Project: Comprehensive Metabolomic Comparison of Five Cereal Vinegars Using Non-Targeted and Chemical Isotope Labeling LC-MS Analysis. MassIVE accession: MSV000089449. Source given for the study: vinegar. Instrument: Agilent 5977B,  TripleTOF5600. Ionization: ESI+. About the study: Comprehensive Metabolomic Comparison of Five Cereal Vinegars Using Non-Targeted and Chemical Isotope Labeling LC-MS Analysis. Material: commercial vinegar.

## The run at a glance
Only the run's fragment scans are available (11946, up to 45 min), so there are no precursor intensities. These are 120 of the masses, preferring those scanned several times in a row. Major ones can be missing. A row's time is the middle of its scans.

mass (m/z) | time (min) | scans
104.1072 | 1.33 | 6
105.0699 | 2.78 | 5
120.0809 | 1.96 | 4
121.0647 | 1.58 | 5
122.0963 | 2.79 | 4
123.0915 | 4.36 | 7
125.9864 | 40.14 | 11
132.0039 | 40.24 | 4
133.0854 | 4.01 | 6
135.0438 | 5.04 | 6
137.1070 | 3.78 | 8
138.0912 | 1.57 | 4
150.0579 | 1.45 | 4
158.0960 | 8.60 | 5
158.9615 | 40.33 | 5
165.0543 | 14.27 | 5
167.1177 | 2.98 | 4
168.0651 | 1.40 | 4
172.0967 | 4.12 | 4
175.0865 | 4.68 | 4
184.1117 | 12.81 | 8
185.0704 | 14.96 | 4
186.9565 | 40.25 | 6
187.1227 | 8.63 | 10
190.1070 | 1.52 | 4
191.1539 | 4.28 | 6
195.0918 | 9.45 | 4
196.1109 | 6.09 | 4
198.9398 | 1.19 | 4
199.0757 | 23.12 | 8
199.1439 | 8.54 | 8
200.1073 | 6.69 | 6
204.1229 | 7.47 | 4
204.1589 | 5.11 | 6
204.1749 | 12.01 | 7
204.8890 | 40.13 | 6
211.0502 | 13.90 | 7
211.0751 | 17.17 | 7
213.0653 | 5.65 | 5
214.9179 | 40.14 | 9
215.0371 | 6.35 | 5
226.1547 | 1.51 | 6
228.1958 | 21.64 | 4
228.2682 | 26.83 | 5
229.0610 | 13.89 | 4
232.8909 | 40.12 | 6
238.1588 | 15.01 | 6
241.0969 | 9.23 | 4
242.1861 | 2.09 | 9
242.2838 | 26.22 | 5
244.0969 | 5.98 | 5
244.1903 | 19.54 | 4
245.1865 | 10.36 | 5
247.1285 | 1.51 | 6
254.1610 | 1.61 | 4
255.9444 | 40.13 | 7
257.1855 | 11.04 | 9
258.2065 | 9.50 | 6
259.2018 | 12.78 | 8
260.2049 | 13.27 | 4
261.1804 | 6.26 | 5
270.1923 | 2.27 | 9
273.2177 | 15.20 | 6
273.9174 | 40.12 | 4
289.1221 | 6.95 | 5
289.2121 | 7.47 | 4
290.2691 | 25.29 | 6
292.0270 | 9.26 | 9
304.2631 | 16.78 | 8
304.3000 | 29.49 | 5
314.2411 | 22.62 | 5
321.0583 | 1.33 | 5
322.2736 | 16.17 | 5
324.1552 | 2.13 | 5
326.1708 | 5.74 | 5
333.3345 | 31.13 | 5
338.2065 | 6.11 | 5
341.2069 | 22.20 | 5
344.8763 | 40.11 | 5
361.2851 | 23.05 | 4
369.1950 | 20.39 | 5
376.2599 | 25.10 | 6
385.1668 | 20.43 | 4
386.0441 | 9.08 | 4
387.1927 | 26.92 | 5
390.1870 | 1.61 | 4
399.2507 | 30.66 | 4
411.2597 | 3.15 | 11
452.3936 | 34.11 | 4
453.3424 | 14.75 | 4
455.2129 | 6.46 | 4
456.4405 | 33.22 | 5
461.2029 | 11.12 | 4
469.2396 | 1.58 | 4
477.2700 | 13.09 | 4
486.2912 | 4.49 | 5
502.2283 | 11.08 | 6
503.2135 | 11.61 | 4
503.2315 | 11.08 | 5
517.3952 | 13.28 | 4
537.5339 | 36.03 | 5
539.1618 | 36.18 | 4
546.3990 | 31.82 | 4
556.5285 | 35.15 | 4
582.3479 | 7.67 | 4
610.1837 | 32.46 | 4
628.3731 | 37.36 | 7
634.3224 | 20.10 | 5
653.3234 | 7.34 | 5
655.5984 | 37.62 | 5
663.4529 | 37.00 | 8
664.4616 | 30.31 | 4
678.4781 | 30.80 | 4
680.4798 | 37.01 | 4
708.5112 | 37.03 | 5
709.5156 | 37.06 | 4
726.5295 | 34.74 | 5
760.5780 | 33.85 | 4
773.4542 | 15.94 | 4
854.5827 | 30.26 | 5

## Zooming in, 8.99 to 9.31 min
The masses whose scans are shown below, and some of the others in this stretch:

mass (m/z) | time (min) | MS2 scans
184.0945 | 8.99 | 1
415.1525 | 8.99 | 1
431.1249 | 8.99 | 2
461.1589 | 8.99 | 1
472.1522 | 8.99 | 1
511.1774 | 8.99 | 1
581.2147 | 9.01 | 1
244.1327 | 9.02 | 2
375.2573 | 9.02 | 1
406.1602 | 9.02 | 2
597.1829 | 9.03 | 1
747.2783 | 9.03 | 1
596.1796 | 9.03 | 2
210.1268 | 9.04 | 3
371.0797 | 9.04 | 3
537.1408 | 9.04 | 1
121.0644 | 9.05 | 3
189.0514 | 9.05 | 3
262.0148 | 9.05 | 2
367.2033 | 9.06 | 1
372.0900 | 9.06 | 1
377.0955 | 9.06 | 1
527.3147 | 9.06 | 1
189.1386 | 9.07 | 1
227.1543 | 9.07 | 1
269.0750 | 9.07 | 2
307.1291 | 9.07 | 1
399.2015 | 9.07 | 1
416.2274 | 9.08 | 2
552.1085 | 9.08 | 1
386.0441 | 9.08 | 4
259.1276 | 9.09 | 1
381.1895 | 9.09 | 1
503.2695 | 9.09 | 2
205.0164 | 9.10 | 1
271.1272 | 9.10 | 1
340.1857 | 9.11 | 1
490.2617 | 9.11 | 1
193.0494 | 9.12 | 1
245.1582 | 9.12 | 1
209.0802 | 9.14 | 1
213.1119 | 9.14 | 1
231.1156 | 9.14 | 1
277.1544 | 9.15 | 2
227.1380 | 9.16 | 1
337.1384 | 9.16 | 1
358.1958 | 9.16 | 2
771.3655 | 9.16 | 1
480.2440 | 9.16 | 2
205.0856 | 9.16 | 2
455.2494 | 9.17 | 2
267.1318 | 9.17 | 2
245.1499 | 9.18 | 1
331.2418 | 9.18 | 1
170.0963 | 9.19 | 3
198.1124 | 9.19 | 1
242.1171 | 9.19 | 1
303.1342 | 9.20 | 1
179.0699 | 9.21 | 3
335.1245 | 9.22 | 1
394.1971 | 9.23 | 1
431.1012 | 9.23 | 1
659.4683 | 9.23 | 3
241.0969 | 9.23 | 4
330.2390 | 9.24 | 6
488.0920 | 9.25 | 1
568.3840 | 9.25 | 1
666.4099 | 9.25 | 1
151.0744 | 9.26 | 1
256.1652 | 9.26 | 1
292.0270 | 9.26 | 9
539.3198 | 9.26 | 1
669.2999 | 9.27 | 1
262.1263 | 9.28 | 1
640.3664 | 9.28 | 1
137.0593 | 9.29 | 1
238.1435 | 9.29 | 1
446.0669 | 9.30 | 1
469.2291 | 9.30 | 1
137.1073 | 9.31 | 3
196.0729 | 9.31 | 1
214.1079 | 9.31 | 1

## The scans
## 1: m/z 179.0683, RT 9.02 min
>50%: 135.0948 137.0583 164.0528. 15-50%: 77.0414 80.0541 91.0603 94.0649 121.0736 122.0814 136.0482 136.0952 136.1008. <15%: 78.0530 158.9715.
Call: Precursor loses C2H2O to 137.0583. No formula scored well. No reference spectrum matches.

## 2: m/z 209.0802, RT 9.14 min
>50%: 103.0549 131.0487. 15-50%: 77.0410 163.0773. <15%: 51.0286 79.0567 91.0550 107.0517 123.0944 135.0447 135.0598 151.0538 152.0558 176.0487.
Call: Likely formula C11H12O4 ([M+H]+, ion C11H13O4+). A better scan would help confirm this.
Peak formulas, by exact mass:
- m/z 135.0447 C8H7O2+ loss of C3H6O2
- m/z 131.0487 C9H7O+ loss of C2H6O3
- m/z 103.0549 C8H7+
- m/z 91.0550 C7H7+

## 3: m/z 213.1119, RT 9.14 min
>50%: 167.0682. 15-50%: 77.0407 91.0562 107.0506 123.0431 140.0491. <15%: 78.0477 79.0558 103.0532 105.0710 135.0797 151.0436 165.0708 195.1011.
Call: Best ion formula, uncertain: C11H17O4+. A better scan would help confirm this. Some main peaks are unassigned, so the spectrum may be mixed.

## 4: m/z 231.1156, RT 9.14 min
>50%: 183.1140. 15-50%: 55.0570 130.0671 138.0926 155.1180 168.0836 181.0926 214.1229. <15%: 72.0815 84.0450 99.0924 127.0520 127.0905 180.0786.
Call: Likely formula C10H18N2O2S ([M+H]+, ion C10H19N2O2S+). A better scan would help confirm this.
Peak formulas, by exact mass:
- m/z 183.1140 C9H15N2O2+ loss of CH4S
- m/z 168.0836 C9H14NS+ loss of CH5NO2
- m/z 155.1180 C8H15N2O+ loss of C2H4OS
- m/z 138.0926 C8H12NO+ loss of C2H7NOS
- m/z 99.0924 C5H11N2+
- m/z 84.0450 C4H6NO+
- m/z 72.0815 C4H10N+

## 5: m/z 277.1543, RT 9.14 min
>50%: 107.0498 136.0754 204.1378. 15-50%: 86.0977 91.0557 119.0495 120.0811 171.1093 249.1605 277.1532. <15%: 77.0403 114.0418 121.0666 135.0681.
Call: Level 3: C15H20N2O3 | [M+H]+ | Cyclo(Tyr-Leu) or isomer | CC(C)CC1NC(=O)C(Cc2ccc(O)cc2)NC1=O.
Peak formulas, by exact mass:
- m/z 277.1532 precursor
- m/z 249.1605 C14H21N2O2+ loss of CO
- m/z 204.1378 C13H18NO+ loss of C2H3NO2
- m/z 136.0754 C8H10NO+
- m/z 119.0495 C8H7O+
- m/z 107.0498 C7H7O+
- m/z 86.0977 C5H12N+

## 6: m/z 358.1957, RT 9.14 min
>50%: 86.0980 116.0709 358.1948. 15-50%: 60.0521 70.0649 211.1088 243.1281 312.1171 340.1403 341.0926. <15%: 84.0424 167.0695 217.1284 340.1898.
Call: Fragments with one fitting formula: 116.0709 C5H10NO2+, 70.0649 C4H8N+. No formula scored well. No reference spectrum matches.

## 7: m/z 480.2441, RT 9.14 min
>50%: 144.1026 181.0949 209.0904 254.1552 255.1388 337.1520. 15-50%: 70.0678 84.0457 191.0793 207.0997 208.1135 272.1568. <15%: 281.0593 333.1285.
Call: Fragments with one fitting formula: 84.0457 C4H6NO+. No formula scored well. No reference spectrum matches.

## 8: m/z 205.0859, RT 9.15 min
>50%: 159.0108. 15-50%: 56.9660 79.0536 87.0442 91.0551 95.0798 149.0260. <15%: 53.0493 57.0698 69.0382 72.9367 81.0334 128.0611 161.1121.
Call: Likely formula C12H12O3 ([M+H]+, ion C12H13O3+). Some main peaks are unassigned, so the spectrum may be mixed.

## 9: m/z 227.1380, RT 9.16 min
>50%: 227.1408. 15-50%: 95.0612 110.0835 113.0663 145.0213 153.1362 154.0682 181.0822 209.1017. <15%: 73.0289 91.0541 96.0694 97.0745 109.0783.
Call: Fragments with one fitting formula: 95.0612 C5H7N2+, 91.0541 C7H7+, 73.0289 C3H5O2+. No formula scored well. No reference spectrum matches.

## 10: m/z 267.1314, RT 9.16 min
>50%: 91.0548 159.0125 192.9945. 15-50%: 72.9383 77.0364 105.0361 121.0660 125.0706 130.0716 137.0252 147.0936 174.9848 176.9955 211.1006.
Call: No formula scored well. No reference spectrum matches.

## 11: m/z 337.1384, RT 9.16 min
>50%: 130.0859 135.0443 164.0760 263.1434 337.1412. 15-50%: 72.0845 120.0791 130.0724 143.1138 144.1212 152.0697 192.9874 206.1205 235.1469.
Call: No formula scored well. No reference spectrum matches.

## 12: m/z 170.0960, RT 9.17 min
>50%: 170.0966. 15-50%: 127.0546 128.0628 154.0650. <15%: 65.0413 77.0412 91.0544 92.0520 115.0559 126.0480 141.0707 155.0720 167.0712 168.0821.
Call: Ranked ion formulas (unconfirmed): C12H12N+, score 0.93. If C12H12N+: fragments: 154.0650 C11H8N+, 141.0707 C11H9+, 127.0546 C10H7+, 91.0544 C7H7+. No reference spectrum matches.

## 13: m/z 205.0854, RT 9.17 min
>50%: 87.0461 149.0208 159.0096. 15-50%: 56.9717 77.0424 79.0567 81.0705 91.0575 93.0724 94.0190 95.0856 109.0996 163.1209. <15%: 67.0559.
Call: Ion formula C12H13O3+; adduct and structure open. A better scan would help confirm this. Some main peaks are unassigned, so the spectrum may be mixed.

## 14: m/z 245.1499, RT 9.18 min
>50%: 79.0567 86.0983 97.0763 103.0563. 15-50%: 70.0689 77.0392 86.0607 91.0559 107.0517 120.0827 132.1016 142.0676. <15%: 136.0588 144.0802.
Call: Fragments with one fitting formula: 97.0763 C5H9N2+, 86.0607 C4H8NO+, 77.0392 C6H5+. No formula scored well. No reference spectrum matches.

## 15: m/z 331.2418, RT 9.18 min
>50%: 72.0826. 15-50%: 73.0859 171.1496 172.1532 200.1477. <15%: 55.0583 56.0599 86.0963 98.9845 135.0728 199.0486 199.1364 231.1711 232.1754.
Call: Best ion formula, uncertain: C16H32N3O4+. What was isolated is the M+1 isotope of that ion.

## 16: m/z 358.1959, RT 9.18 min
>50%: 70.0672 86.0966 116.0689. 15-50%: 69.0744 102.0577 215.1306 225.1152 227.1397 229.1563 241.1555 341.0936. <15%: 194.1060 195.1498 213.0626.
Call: Likely formula C16H27N3O6 ([M+H]+, ion C16H28N3O6+).

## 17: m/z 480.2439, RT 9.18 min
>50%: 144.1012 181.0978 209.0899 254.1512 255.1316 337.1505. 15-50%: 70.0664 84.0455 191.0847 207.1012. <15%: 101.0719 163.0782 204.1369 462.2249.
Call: Fragments with one fitting formula: 101.0719 C4H9N2O+, 84.0455 C4H6NO+, 70.0664 C4H8N+. No formula scored well. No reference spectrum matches.

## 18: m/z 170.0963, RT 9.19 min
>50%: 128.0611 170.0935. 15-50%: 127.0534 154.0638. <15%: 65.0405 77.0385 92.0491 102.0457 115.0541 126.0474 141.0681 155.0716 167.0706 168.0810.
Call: Precursor loses C6H6 to 92.0491. Fragments with one fitting formula: 115.0541 C9H7+, 92.0491 C6H6N+, 77.0385 C6H5+. No formula scored well. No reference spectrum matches.

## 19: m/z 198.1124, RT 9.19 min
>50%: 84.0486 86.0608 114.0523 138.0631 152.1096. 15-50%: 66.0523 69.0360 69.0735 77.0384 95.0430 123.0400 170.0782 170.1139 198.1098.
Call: Ion formula C10H16NO3+; adduct and structure open. Some main peaks are unassigned, so the spectrum may be mixed.

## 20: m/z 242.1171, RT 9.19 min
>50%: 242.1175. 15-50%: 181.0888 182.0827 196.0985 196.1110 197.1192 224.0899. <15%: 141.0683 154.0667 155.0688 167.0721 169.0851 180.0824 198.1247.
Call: Likely formula C15H15NO2 ([M+H]+, ion C15H16NO2+).

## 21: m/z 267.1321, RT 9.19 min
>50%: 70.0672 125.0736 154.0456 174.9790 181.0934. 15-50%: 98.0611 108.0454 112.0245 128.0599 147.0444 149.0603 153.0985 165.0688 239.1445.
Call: Fragments with one fitting formula: 98.0611 C5H8NO+. No formula scored well. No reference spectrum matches.

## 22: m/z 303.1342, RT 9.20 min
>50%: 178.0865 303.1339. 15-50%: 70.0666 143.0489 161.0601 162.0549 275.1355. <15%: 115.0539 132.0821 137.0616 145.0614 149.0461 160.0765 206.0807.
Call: Fragments with one fitting formula: 132.0821 C9H10N+, 115.0539 C9H7+. No formula scored well. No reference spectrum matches.

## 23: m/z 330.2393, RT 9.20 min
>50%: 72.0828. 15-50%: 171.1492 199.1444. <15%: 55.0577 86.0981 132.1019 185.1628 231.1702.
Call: Best ion formula, uncertain: C16H32N3O4+. Another ion of the same compound would help confirm this. Some main peaks are unassigned, so the spectrum may be mixed.

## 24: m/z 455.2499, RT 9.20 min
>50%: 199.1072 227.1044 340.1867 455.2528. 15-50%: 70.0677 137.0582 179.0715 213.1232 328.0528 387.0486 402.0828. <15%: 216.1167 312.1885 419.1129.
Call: Best ion formula, uncertain: C21H35N4O7+.
Peak formulas, by exact mass:
- m/z 455.2528 precursor
- m/z 340.1867 C16H26N3O5+
- m/z 227.1044 C10H15N2O4+
- m/z 213.1232 C10H17N2O3+
- m/z 199.1072 C9H15N2O3+
- m/z 179.0715 C10H11O3+
- m/z 137.0582 C6H7N3O+•

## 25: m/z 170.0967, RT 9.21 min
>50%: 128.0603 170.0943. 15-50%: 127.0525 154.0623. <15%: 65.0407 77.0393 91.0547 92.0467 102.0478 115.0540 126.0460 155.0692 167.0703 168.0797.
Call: Fragments with one fitting formula: 115.0540 C9H7+, 91.0547 C7H7+, 77.0393 C6H5+. No formula scored well. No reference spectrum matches.

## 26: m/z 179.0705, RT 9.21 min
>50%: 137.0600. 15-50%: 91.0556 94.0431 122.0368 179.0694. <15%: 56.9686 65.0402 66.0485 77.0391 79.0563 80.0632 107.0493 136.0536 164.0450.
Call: Best ion formula, uncertain: C10H11O3+. Another ion of the same compound would help confirm this.
Peak formulas, by exact mass:
- m/z 179.0694 precursor
- m/z 137.0600 C8H9O2+ loss of C2H2O
- m/z 122.0368 C7H6O2+•
- m/z 107.0493 C7H7O+ loss of C3H4O2
- m/z 77.0391 C6H5+

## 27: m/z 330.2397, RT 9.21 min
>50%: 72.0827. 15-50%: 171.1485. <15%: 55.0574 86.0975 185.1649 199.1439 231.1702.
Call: Ion formula C16H32N3O4+; adduct and structure open. Some main peaks are unassigned, so the spectrum may be mixed.

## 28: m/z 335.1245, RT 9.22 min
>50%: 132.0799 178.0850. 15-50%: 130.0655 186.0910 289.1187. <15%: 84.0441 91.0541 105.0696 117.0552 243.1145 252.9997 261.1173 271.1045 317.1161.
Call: Likely formula C16H18N2O6 ([M+H]+, ion C16H19N2O6+). Class: Carboxylic acids and derivatives.
Peak formulas, by exact mass:
- m/z 317.1161 C16H17N2O5+ loss of H2O
- m/z 289.1187 C15H17N2O4+ loss of CH2O2
- m/z 243.1145 C14H15N2O2+ loss of C2H4O4
- m/z 186.0910 C12H12NO+
- m/z 130.0655 C9H8N+
- m/z 117.0552 C5H9O3+
- m/z 105.0696 C8H9+
- m/z 91.0541 C7H7+
- m/z 84.0441 C4H6NO+

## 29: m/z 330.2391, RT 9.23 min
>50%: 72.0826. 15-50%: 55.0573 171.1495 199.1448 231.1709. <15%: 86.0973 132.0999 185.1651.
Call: Ion formula C16H32N3O4+; adduct and structure open. Some main peaks are unassigned, so the spectrum may be mixed.

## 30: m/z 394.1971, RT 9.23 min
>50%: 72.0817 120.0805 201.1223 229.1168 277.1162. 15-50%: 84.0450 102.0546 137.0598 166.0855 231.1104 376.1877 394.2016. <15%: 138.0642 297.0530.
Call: Ion formula C19H28N3O6+; adduct and structure open. Class: Carboxylic acids and derivatives.
Peak formulas, by exact mass:
- m/z 394.2016 precursor
- m/z 376.1877 C19H26N3O5+ loss of H2O
- m/z 166.0855 C9H12NO2+
- m/z 137.0598 C8H9O2+
- m/z 120.0805 C8H10N+
- m/z 102.0546 C4H8NO2+
- m/z 84.0450 C4H6NO+
- m/z 72.0817 C4H10N+

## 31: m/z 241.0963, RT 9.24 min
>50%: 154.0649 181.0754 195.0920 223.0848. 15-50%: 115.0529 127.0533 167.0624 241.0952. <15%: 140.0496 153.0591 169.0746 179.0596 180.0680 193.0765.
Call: Putatively 3-(9H-pyrido(3,4-b)indol-1-yl)propanoic acid (C14H12N2O2, [M+H]+): O=C(O)CCc1nccc2c1[nH]c1ccccc12.
Peak formulas, by exact mass:
- m/z 241.0952 precursor
- m/z 195.0920 C13H11N2+ loss of CH2O2
- m/z 193.0765 C13H9N2+ loss of CH4O2
- m/z 181.0754 C12H9N2+ loss of C2H4O2
- m/z 179.0596 C12H7N2+ loss of C2H6O2
- m/z 154.0649 C11H8N+ loss of C3H5NO2
- m/z 140.0496 C10H6N+

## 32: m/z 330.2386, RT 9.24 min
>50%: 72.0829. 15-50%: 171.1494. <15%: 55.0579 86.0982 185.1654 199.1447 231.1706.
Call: Ion formula C16H32N3O4+; adduct and structure open. Some main peaks are unassigned, so the spectrum may be mixed.

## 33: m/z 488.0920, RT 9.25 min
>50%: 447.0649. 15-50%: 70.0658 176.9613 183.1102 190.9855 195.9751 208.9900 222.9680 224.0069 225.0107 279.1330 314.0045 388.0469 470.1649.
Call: Fragments with one fitting formula: 70.0658 C4H8N+. No formula scored well. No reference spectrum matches.

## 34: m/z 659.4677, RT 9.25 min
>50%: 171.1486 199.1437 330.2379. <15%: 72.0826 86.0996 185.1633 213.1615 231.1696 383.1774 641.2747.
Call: Ion formula C32H63N6O8+; adduct and structure open.
Peak formulas, by exact mass:
- m/z 213.1615 C11H21N2O2+
- m/z 199.1437 C10H19N2O2+

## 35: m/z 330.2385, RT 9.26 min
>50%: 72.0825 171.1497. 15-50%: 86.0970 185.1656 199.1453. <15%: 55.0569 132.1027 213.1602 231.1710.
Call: Ion formula C16H32N3O4+; adduct and structure open.
Peak formulas, by exact mass:
- m/z 231.1710 C11H23N2O3+ loss of C5H9NO
- m/z 213.1602 C11H21N2O2+
- m/z 199.1453 C10H19N2O2+
- m/z 185.1656 C10H21N2O+
- m/z 171.1497 C9H19N2O+
- m/z 86.0970 C5H12N+

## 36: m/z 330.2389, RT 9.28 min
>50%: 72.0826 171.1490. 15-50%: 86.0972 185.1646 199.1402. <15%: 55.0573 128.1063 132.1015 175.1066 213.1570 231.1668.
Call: Best ion formula, uncertain: C16H32N3O4+. Another ion of the same compound would help confirm this. Some main peaks are unassigned, so the spectrum may be mixed.

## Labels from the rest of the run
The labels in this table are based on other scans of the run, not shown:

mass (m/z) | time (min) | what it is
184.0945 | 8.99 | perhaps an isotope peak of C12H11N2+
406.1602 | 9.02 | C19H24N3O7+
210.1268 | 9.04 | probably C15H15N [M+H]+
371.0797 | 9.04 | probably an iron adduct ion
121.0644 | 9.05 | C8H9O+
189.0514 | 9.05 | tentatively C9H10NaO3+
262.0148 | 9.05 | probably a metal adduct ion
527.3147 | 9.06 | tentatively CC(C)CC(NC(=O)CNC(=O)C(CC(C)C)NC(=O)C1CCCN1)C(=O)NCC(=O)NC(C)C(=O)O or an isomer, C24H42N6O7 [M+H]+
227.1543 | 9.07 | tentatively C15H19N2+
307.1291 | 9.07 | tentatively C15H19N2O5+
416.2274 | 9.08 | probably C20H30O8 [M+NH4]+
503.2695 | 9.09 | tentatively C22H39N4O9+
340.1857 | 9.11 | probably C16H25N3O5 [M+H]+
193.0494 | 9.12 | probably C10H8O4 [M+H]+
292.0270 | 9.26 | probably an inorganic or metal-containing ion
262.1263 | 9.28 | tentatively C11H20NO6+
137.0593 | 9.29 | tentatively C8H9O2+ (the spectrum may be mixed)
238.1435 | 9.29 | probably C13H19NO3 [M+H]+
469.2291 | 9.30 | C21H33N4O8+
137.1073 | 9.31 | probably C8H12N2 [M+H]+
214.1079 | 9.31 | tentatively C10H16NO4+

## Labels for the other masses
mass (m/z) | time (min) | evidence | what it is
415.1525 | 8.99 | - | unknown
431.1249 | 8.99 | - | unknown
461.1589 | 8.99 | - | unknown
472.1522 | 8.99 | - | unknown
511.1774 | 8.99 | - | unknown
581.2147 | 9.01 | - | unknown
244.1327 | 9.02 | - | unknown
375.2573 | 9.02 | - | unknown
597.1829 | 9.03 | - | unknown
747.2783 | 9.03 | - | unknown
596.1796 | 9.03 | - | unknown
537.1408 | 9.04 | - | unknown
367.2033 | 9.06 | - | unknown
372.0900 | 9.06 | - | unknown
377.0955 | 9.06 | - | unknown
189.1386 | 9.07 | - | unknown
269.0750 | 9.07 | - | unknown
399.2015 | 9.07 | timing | probably [M+H]+ of the molecule that gives 416.2274 (C20H30O8)
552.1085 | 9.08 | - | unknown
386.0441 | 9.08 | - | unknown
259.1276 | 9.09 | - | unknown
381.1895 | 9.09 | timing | probably [M+H-H2O]+ of the molecule that gives 416.2274 (C20H30O8)
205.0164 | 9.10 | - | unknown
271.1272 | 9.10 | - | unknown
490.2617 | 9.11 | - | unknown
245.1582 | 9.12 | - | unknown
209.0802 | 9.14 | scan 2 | probably C11H12O4 [M+H]+
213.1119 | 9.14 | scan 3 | tentatively C11H17O4+ (the spectrum may be mixed)
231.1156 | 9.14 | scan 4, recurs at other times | probably C10H18N2O2S [M+H]+ (perhaps background, or a peak's tail)
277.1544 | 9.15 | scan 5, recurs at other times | tentatively Cyclo(Tyr-Leu) or an isomer, C15H20N2O3 [M+H]+ (perhaps background, or a peak's tail)
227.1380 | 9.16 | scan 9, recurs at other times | unknown (perhaps background, or a peak's tail)
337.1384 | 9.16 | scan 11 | unknown
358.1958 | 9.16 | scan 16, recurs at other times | probably C16H27N3O6 [M+H]+ (perhaps background, or a peak's tail)
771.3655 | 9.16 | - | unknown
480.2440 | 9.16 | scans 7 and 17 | unknown
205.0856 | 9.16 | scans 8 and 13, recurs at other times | probably C12H12O3 [M+H]+ (the spectrum may be mixed) (perhaps background, or a peak's tail)
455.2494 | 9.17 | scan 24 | tentatively C21H35N4O7+
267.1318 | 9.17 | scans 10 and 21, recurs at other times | unknown (perhaps background, or a peak's tail)
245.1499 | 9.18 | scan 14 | unknown
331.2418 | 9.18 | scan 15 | perhaps an isotope peak of C16H32N3O4+
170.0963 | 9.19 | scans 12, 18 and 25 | unknown
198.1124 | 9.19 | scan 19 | probably C10H16NO3+ (the spectrum may be mixed)
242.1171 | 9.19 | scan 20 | probably C15H15NO2 [M+H]+
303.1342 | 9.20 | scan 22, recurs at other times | unknown (perhaps background, or a peak's tail)
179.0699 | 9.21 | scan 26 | tentatively C10H11O3+
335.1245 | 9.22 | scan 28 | probably C16H18N2O6 [M+H]+
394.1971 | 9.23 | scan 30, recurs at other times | C19H28N3O6+ (perhaps background, or a peak's tail)
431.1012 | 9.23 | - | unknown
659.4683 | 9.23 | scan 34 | C32H63N6O8+
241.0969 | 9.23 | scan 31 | putatively 3-(9H-pyrido(3,4-b)indol-1-yl)propanoic acid, C14H12N2O2 [M+H]+
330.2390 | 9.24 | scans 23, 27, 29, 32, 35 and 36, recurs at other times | tentatively C16H32N3O4+ (the spectrum may be mixed) (perhaps background, or a peak's tail)
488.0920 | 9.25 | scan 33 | unknown
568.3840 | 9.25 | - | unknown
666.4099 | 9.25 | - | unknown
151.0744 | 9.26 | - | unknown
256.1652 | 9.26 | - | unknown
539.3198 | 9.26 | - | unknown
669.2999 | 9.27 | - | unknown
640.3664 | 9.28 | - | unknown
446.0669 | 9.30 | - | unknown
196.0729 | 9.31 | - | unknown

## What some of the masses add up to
- At 9.08 min, 3 masses probably come from one molecule, C20H30O8: 416.2274 [M+NH4]+, 399.2015 [M+H]+ and 381.1895 [M+H-H2O]+.